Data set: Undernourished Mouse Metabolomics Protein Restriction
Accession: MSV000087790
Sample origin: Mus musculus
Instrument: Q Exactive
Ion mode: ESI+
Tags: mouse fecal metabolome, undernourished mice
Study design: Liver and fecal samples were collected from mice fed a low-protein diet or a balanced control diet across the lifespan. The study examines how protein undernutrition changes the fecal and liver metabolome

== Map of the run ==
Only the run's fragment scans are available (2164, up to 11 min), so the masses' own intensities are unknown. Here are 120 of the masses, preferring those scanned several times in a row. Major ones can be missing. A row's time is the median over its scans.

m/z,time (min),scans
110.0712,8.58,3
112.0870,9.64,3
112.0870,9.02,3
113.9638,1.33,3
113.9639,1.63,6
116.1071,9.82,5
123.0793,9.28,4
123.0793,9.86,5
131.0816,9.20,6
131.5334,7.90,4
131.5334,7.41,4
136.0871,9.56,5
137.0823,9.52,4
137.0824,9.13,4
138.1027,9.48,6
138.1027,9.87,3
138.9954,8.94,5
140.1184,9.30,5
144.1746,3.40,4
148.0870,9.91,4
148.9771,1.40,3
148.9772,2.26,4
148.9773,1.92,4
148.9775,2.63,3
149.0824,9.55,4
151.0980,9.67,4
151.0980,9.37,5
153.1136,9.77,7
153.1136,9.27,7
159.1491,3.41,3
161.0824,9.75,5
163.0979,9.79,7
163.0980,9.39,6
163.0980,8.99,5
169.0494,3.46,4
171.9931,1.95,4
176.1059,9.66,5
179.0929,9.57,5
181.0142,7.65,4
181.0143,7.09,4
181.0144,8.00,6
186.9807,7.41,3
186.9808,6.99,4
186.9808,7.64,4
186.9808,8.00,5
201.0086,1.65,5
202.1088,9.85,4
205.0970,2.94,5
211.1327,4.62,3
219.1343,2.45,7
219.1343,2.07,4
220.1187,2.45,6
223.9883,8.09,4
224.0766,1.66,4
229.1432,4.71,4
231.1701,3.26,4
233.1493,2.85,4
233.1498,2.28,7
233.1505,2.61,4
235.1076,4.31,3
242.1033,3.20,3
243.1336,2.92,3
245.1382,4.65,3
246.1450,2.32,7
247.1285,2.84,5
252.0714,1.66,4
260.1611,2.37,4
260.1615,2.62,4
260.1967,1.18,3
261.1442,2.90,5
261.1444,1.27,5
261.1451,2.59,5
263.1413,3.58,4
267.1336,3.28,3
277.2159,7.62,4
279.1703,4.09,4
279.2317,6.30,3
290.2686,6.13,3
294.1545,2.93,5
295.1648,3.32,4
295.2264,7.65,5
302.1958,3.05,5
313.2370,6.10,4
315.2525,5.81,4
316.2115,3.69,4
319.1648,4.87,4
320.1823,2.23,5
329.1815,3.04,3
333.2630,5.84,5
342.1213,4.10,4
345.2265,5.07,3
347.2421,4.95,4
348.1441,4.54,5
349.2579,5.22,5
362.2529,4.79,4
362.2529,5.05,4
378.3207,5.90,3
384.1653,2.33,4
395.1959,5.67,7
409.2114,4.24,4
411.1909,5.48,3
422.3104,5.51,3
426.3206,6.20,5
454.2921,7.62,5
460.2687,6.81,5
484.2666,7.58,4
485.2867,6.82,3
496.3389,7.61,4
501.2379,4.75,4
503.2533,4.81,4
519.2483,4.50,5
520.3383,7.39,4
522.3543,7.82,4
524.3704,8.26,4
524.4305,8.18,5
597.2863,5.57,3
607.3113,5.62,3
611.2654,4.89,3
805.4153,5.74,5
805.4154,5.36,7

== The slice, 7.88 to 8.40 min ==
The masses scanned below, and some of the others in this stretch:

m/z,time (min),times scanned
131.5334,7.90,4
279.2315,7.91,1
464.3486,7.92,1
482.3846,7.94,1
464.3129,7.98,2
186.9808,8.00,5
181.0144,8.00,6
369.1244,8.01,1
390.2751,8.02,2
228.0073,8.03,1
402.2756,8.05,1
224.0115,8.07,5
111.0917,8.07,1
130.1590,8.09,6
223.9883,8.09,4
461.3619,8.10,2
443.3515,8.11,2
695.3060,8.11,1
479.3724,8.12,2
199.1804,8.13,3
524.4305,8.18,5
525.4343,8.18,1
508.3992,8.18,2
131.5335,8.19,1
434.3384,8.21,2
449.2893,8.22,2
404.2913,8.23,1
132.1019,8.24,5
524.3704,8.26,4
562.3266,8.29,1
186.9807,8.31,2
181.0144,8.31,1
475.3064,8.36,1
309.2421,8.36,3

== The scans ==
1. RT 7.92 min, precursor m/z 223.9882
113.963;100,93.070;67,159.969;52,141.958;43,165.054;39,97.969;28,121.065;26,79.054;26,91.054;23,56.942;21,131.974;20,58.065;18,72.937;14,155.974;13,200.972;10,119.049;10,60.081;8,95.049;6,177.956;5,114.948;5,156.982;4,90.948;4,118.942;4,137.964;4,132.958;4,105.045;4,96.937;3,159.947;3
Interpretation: Likely inorganic or metal-containing ion.

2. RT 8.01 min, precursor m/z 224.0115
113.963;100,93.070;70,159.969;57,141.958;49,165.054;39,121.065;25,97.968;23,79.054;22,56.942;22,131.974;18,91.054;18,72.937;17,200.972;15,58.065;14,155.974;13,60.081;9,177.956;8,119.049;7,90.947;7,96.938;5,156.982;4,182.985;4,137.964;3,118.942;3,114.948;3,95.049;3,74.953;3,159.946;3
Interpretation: Likely inorganic or metal-containing ion.

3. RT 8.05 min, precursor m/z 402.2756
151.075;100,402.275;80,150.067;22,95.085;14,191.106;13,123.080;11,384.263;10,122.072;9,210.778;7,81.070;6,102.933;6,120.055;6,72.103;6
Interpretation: Formula candidates: C23H36N3O3+ 0.68. Top candidate: [M+H]+ of C23H35N3O3. Assuming C23H36N3O3+: peaks explained: 384.263 C23H34N3O2+, 191.106 C12H15O2+, 151.075 C9H11O2+, 123.080 C8H11O+, 120.055 C6H6N3+, 95.085 C7H11+, 81.070 C6H9+. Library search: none.

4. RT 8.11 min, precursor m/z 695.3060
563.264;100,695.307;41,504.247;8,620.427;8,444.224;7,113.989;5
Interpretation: Ion formula probably C39H43N4O8+.
Peak assignments:
  695.307: precursor
  563.264: C34H35N4O4+
  504.247: C29H34N3O5+
Possible structures for C39H42N4O8 [M+H]+ (probability):
  C=Cc1c(C)c2cc3[nH]c(cc4nc(cc5nc(cc1[nH]2)C(C)=C5CCC(=O)OC1OC(CO)C(O)C1O)C(CCC(=O)O)=C4C)c(C)c3C=C 0.40
  something else 0.60

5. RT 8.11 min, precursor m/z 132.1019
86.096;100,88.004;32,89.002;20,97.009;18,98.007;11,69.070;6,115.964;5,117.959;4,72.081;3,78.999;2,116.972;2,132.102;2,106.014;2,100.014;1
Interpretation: C6H14NO2+; most likely C6H13NO2 as [M+H]+. No structure assigned.
Peak assignments:
  132.102: precursor
  86.096: C5H12N+ (CH2O2 lost)
  69.070: C5H9+ (CH5NO2 lost)
Possible structures for C6H13NO2 [M+H]+ (probability):
  Leucine, CC(C)CC(N)C(=O)O 0.13
  Isoleucine, CCC(C)C(N)C(=O)O 0.06
  Norleucine, CCCCC(N)C(=O)O 0.04
  something else 0.77

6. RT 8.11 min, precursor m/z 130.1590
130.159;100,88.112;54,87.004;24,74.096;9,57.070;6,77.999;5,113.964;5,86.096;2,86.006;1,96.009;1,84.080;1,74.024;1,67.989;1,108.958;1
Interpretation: The ion is C8H20N+. Class: Organonitrogen compounds. May be an in-source fragment.
Peak assignments:
  130.159: precursor
  88.112: C5H14N+ (C3H6 lost)
  74.096: C4H12N+ (C4H8 lost)
  57.070: C4H9+ (C4H11N lost)

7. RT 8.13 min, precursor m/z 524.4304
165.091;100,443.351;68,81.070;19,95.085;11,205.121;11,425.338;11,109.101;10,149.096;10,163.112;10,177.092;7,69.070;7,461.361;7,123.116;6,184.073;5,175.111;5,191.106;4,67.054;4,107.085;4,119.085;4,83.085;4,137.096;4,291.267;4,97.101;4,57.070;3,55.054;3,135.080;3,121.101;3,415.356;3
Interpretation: C31H58NO5+; most likely C31H54O5 as [M+NH4]+. No structure assigned. Class: Prenol lipids.
Peak assignments:
  461.361: C29H49O4+
  443.351: C29H47O3+
  205.121: C13H17O2+
  191.106: C12H15O2+
  175.111: C12H15O+
  165.091: C10H13O2+
  163.112: C11H15O+
  149.096: C10H13O+
  123.116: C9H15+
  109.101: C8H13+
  95.085: C7H11+
  81.070: C6H9+
  69.070: C5H9+
  67.054: C5H7+

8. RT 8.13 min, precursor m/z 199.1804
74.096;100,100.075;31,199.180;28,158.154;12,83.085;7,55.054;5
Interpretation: C11H23N2O+; most likely C11H22N2O as [M+H]+. No structure assigned.
Peak assignments:
  199.180: precursor
  158.154: C9H20NO+ (C2H3N lost)
  100.075: C5H10NO+ (C6H13N lost)
  83.085: C6H11+
  74.096: C4H12N+
  55.054: C4H7+
Possible structures for C11H22N2O [M+H]+ (probability):
  3-cyclohexyl-1,1-diethylurea, CCN(CC)C(=O)NC1CCCCC1 0.20
  something else 0.80

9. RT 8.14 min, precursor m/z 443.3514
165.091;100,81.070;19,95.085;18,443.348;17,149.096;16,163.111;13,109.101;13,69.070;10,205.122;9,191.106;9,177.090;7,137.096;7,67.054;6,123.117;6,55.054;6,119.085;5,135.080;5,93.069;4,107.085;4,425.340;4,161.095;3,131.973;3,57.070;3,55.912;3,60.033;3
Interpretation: The ion is C29H47O3+.
Peak assignments:
  443.348: precursor
  205.122: C13H17O2+
  191.106: C12H15O2+
  177.090: C11H13O2+
  165.091: C10H13O2+
  163.111: C11H15O+
  149.096: C10H13O+
  137.096: C9H13O+
  135.080: C9H11O+
  123.117: C9H15+
  119.085: C9H11+
  109.101: C8H13+
  95.085: C7H11+
  81.070: C6H9+
  69.070: C5H9+
  67.054: C5H7+
  55.054: C4H7+

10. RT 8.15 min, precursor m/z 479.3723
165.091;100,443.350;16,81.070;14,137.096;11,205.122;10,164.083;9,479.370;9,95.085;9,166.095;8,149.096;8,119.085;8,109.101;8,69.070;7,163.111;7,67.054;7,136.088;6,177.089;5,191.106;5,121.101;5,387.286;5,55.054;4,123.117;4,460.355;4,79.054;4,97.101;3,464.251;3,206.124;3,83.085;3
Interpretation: Tentatively Cc1c(C)c2c(c(C)c1O)CCC(C)(CCCC(C)CCCC(C)(O)CCC(O)C(C)(C)O)O2 or a related isomer (C29H50O5, [M+H]+).
Peak assignments:
  479.370: precursor
  443.350: C29H47O3+ (2 H2O lost)
  205.122: C13H17O2+
  191.106: C12H15O2+
  165.091: C10H13O2+
  163.111: C11H15O+
  149.096: C10H13O+
  137.096: C9H13O+
  121.101: C9H13+
  119.085: C9H11+
  109.101: C8H13+
  95.085: C7H11+
  81.070: C6H9+
  69.070: C5H9+
  67.054: C5H7+
Possible structures for C29H50O5 [M+H]+ (probability):
  Cc1c(C)c2c(c(C)c1O)CCC(C)(CCCC(C)CCCC(C)(O)CCC(O)C(C)(C)O)O2 0.11
  CCC(O)C(O)CCC(C)(O)CCCC(C)CCCC1(C)CCc2c(C)c(O)c(C)c(C)c2O1 0.06
  Cc1c(C)c2c(c(C)c1O)CCC(C)(CCCC(CO)CCCC(CO)CCCC(C)CO)O2 0.04
  something else 0.79

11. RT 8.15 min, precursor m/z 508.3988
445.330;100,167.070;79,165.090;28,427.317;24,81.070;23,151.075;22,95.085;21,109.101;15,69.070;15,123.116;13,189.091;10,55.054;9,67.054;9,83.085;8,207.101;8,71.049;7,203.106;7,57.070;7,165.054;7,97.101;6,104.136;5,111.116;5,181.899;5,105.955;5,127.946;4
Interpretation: Ion formula probably C30H54NO5+. A better scan would help confirm this.
Peak assignments:
  445.330: C28H45O4+
  207.101: C12H15O3+
  203.106: C13H15O2+
  189.091: C12H13O2+
  167.070: C9H11O3+
  165.090: C10H13O2+
  165.054: C9H9O3+
  151.075: C9H11O2+
  123.116: C9H15+
  111.116: C8H15+
  109.101: C8H13+
  97.101: C7H13+
  95.085: C7H11+
  83.085: C6H11+
  81.070: C6H9+
  71.049: C4H7O+
  69.070: C5H9+
  67.054: C5H7+
  57.070: C4H9+
  55.054: C4H7+

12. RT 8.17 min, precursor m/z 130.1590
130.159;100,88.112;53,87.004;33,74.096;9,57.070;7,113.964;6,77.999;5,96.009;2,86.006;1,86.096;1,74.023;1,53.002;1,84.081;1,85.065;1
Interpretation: The ion is C8H20N+. Class: Organonitrogen compounds. May be an in-source fragment.
Peak assignments:
  130.159: precursor
  88.112: C5H14N+ (C3H6 lost)
  74.096: C4H12N+ (C4H8 lost)
  57.070: C4H9+ (C4H11N lost)

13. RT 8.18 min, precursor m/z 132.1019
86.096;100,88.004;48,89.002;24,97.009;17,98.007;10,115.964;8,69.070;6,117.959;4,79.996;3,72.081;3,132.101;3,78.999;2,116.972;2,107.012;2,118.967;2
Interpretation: C6H14NO2+; most likely C6H13NO2 as [M+H]+. No structure assigned.
Peak assignments:
  132.101: precursor
  86.096: C5H12N+ (CH2O2 lost)
  69.070: C5H9+ (CH5NO2 lost)
Possible structures for C6H13NO2 [M+H]+ (probability):
  Leucine, CC(C)CC(N)C(=O)O 0.13
  Isoleucine, CCC(C)C(N)C(=O)O 0.06
  Norleucine, CCCCC(N)C(=O)O 0.04
  something else 0.77

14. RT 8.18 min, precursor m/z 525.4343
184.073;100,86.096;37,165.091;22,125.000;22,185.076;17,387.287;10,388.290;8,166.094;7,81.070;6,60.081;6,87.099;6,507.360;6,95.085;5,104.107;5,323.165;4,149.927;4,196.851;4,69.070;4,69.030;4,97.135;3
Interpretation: Fragments with one fitting formula: 95.085 C7H11+, 86.096 C5H12N+, 81.070 C6H9+, 60.081 C3H10N+. Formula: undetermined. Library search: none.

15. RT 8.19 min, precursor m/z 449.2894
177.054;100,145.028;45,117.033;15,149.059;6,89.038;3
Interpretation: C26H41O6+; most likely C26H40O6 as [M+H]+. No structure assigned.
Peak assignments:
  177.054: C10H9O3+
  149.059: C9H9O2+
  145.028: C9H5O2+
  117.033: C8H5O+
Possible structures for C26H40O6 [M+H]+ (probability):
  16-feruloyloxypalmitic acid, COc1cc(C=CC(=O)OCCCCCCCCCCCCCCCC(=O)O)ccc1O 0.48
  COC(=O)CCCCCCCCCCCCCCOC(=O)C=Cc1ccc(O)c(OC)c1 (in silico) 0.03
  something else 0.49

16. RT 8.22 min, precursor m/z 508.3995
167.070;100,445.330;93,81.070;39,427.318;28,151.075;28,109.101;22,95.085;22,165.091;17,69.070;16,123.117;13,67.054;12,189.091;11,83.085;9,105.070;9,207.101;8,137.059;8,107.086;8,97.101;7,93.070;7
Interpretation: The ion is C30H54NO5+.
Peak assignments:
  445.330: C28H45O4+
  427.318: C28H43O3+
  207.101: C12H15O3+
  189.091: C12H13O2+
  167.070: C9H11O3+
  165.091: C10H13O2+
  151.075: C9H11O2+
  137.059: C8H9O2+
  123.117: C9H15+
  109.101: C8H13+
  107.086: C8H11+
  105.070: C8H9+
  97.101: C7H13+
  95.085: C7H11+
  93.070: C7H9+
  83.085: C6H11+
  81.070: C6H9+
  69.070: C5H9+
  67.054: C5H7+

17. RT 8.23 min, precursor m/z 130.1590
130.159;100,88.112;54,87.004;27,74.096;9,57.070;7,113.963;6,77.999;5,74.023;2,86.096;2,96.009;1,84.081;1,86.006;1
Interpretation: The ion is C8H20N+. May be an in-source fragment.
Peak assignments:
  130.159: precursor
  88.112: C5H14N+ (C3H6 lost)
  74.096: C4H12N+ (C4H8 lost)
  57.070: C4H9+ (C4H11N lost)

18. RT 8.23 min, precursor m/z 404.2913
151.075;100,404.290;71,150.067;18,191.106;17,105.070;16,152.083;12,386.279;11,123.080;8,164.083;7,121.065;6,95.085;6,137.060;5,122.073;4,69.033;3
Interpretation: Formula candidates: C23H38N3O3+ 0.78. Top candidate: [M+H]+ of C23H37N3O3. Assuming C23H38N3O3+: fragment formulas: 386.279 C23H36N3O2+, 191.106 C12H15O2+, 151.075 C9H11O2+, 150.067 C7H8N3O+, 137.060 C8H9O2+, 123.080 C8H11O+, 121.065 C8H9O+, 105.070 C8H9+, 95.085 C7H11+. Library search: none.

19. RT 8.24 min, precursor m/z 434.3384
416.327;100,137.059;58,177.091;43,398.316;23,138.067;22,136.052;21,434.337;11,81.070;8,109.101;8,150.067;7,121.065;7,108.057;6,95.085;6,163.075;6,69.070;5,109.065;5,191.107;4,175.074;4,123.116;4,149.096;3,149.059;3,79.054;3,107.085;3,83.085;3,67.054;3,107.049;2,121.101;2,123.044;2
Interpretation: Precursor loses H2O to 416.327, 2 H2O to 398.316. Formula candidates: C25H44N3O3+ 0.74. Top candidate: [M+H]+ of C25H43N3O3. Assuming C25H44N3O3+: fragments: 416.327 C25H42N3O2+, 398.316 C25H40N3O+, 191.107 C12H15O2+, 177.091 C11H13O2+, 175.074 C11H11O2+, 163.075 C10H11O2+, 137.059 C8H9O2+, 121.065 C8H9O+, 109.101 C8H13+, 109.065 C7H9O+, 95.085 C7H11+, 81.070 C6H9+, 69.070 C5H9+. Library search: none.

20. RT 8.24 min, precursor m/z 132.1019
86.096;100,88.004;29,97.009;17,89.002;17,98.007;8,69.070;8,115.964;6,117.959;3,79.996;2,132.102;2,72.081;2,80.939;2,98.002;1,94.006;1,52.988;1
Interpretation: C6H14NO2+; most likely C6H13NO2 as [M+H]+. No structure assigned. Class: Carboxylic acids and derivatives.
Peak assignments:
  132.102: precursor
  86.096: C5H12N+ (CH2O2 lost)
  69.070: C5H9+ (CH5NO2 lost)
Possible structures for C6H13NO2 [M+H]+ (probability):
  Leucine, CC(C)CC(N)C(=O)O 0.13
  Isoleucine, CCC(C)C(N)C(=O)O 0.06
  Norleucine, CCCCC(N)C(=O)O 0.04
  something else 0.77

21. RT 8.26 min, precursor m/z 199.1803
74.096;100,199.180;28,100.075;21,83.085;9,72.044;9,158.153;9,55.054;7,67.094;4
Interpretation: C11H23N2O+; most likely C11H22N2O as [M+H]+. No structure assigned.
Peak assignments:
  199.180: precursor
  158.153: C9H20NO+ (C2H3N lost)
  100.075: C5H10NO+ (C6H13N lost)
  83.085: C6H11+
  74.096: C4H12N+
  72.044: C3H6NO+
  55.054: C4H7+
Possible structures for C11H22N2O [M+H]+ (probability):
  3-cyclohexyl-1,1-diethylurea, CCN(CC)C(=O)NC1CCCCC1 0.20
  something else 0.80

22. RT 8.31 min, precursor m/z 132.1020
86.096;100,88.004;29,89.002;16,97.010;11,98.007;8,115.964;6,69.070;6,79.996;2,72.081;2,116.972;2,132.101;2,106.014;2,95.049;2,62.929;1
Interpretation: C6H14NO2+; most likely C6H13NO2 as [M+H]+. No structure assigned.
Peak assignments:
  132.101: precursor
  86.096: C5H12N+ (CH2O2 lost)
  69.070: C5H9+ (CH5NO2 lost)
Possible structures for C6H13NO2 [M+H]+ (probability):
  Leucine, CC(C)CC(N)C(=O)O 0.13
  Isoleucine, CCC(C)C(N)C(=O)O 0.06
  Norleucine, CCCCC(N)C(=O)O 0.04
  something else 0.77

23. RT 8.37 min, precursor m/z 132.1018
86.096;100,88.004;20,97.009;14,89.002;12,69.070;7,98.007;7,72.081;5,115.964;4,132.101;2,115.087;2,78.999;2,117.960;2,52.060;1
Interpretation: C6H14NO2+; most likely C6H13NO2 as [M+H]+. No structure assigned.
Peak assignments:
  132.101: precursor
  86.096: C5H12N+ (CH2O2 lost)
  72.081: C4H10N+ (C2H4O2 lost)
  69.070: C5H9+ (CH5NO2 lost)
Possible structures for C6H13NO2 [M+H]+ (probability):
  Leucine, CC(C)CC(N)C(=O)O 0.13
  Isoleucine, CCC(C)C(N)C(=O)O 0.06
  Norleucine, CCCCC(N)C(=O)O 0.04
  something else 0.77

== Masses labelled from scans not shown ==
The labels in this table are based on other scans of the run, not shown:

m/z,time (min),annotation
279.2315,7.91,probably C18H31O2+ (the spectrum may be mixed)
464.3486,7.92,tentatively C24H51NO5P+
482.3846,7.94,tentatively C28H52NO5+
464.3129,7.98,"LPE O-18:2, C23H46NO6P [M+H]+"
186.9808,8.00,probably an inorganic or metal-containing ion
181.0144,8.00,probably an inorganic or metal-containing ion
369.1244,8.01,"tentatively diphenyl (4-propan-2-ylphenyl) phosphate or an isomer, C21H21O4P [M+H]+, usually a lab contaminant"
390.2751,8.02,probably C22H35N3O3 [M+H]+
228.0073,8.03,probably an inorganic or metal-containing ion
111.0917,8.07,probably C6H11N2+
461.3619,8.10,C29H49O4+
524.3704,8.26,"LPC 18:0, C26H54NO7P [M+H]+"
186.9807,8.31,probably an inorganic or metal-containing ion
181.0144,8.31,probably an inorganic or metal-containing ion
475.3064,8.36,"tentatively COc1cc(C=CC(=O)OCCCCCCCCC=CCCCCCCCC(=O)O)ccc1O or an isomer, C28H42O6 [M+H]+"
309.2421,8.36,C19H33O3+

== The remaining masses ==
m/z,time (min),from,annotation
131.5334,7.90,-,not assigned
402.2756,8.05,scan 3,not assigned
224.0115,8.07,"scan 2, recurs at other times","probably an inorganic or metal-containing ion (perhaps background, or a peak's tail)"
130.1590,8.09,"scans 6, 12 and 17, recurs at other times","C8H20N+ (perhaps background, or a peak's tail)"
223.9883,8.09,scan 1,probably an inorganic or metal-containing ion
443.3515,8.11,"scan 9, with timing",probably [M+H-2H2O]+ of the molecule that gives 479.3724 (C29H50O5)
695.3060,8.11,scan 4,tentatively C39H43N4O8+
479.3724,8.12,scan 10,"tentatively Cc1c(C)c2c(c(C)c1O)CCC(C)(CCCC(C)CCCC(C)(O)CCC(O)C(C)(C)O)O2 or an isomer, C29H50O5 [M+H]+"
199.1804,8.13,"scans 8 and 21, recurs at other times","probably C11H22N2O [M+H]+ (perhaps background, or a peak's tail)"
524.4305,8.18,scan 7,probably C31H54O5 [M+NH4]+
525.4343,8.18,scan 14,not assigned
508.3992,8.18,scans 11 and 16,tentatively C30H54NO5+
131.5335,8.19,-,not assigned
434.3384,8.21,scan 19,not assigned
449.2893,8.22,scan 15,probably C26H40O6 [M+H]+
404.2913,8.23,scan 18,not assigned
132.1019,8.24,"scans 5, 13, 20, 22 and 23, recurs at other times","probably C6H13NO2 [M+H]+ (perhaps background, or a peak's tail)"
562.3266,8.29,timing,probably [M+K]+ of the molecule that gives 524.3704 (LPC 18:0)

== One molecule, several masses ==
- At 8.12 min, 2 masses probably come from one molecule, tentatively Cc1c(C)c2c(c(C)c1O)CCC(C)(CCCC(C)CCCC(C)(O)CCC(O)C(C)(C)O)O2 or an isomer (C29H50O5): 479.3724 [M+H]+ and 443.3515 [M+H-2H2O]+.
- At 8.26 min, 2 masses probably come from one molecule, LPC 18:0 (C26H54NO7P): 524.3704 [M+H]+ and 562.3266 [M+K]+.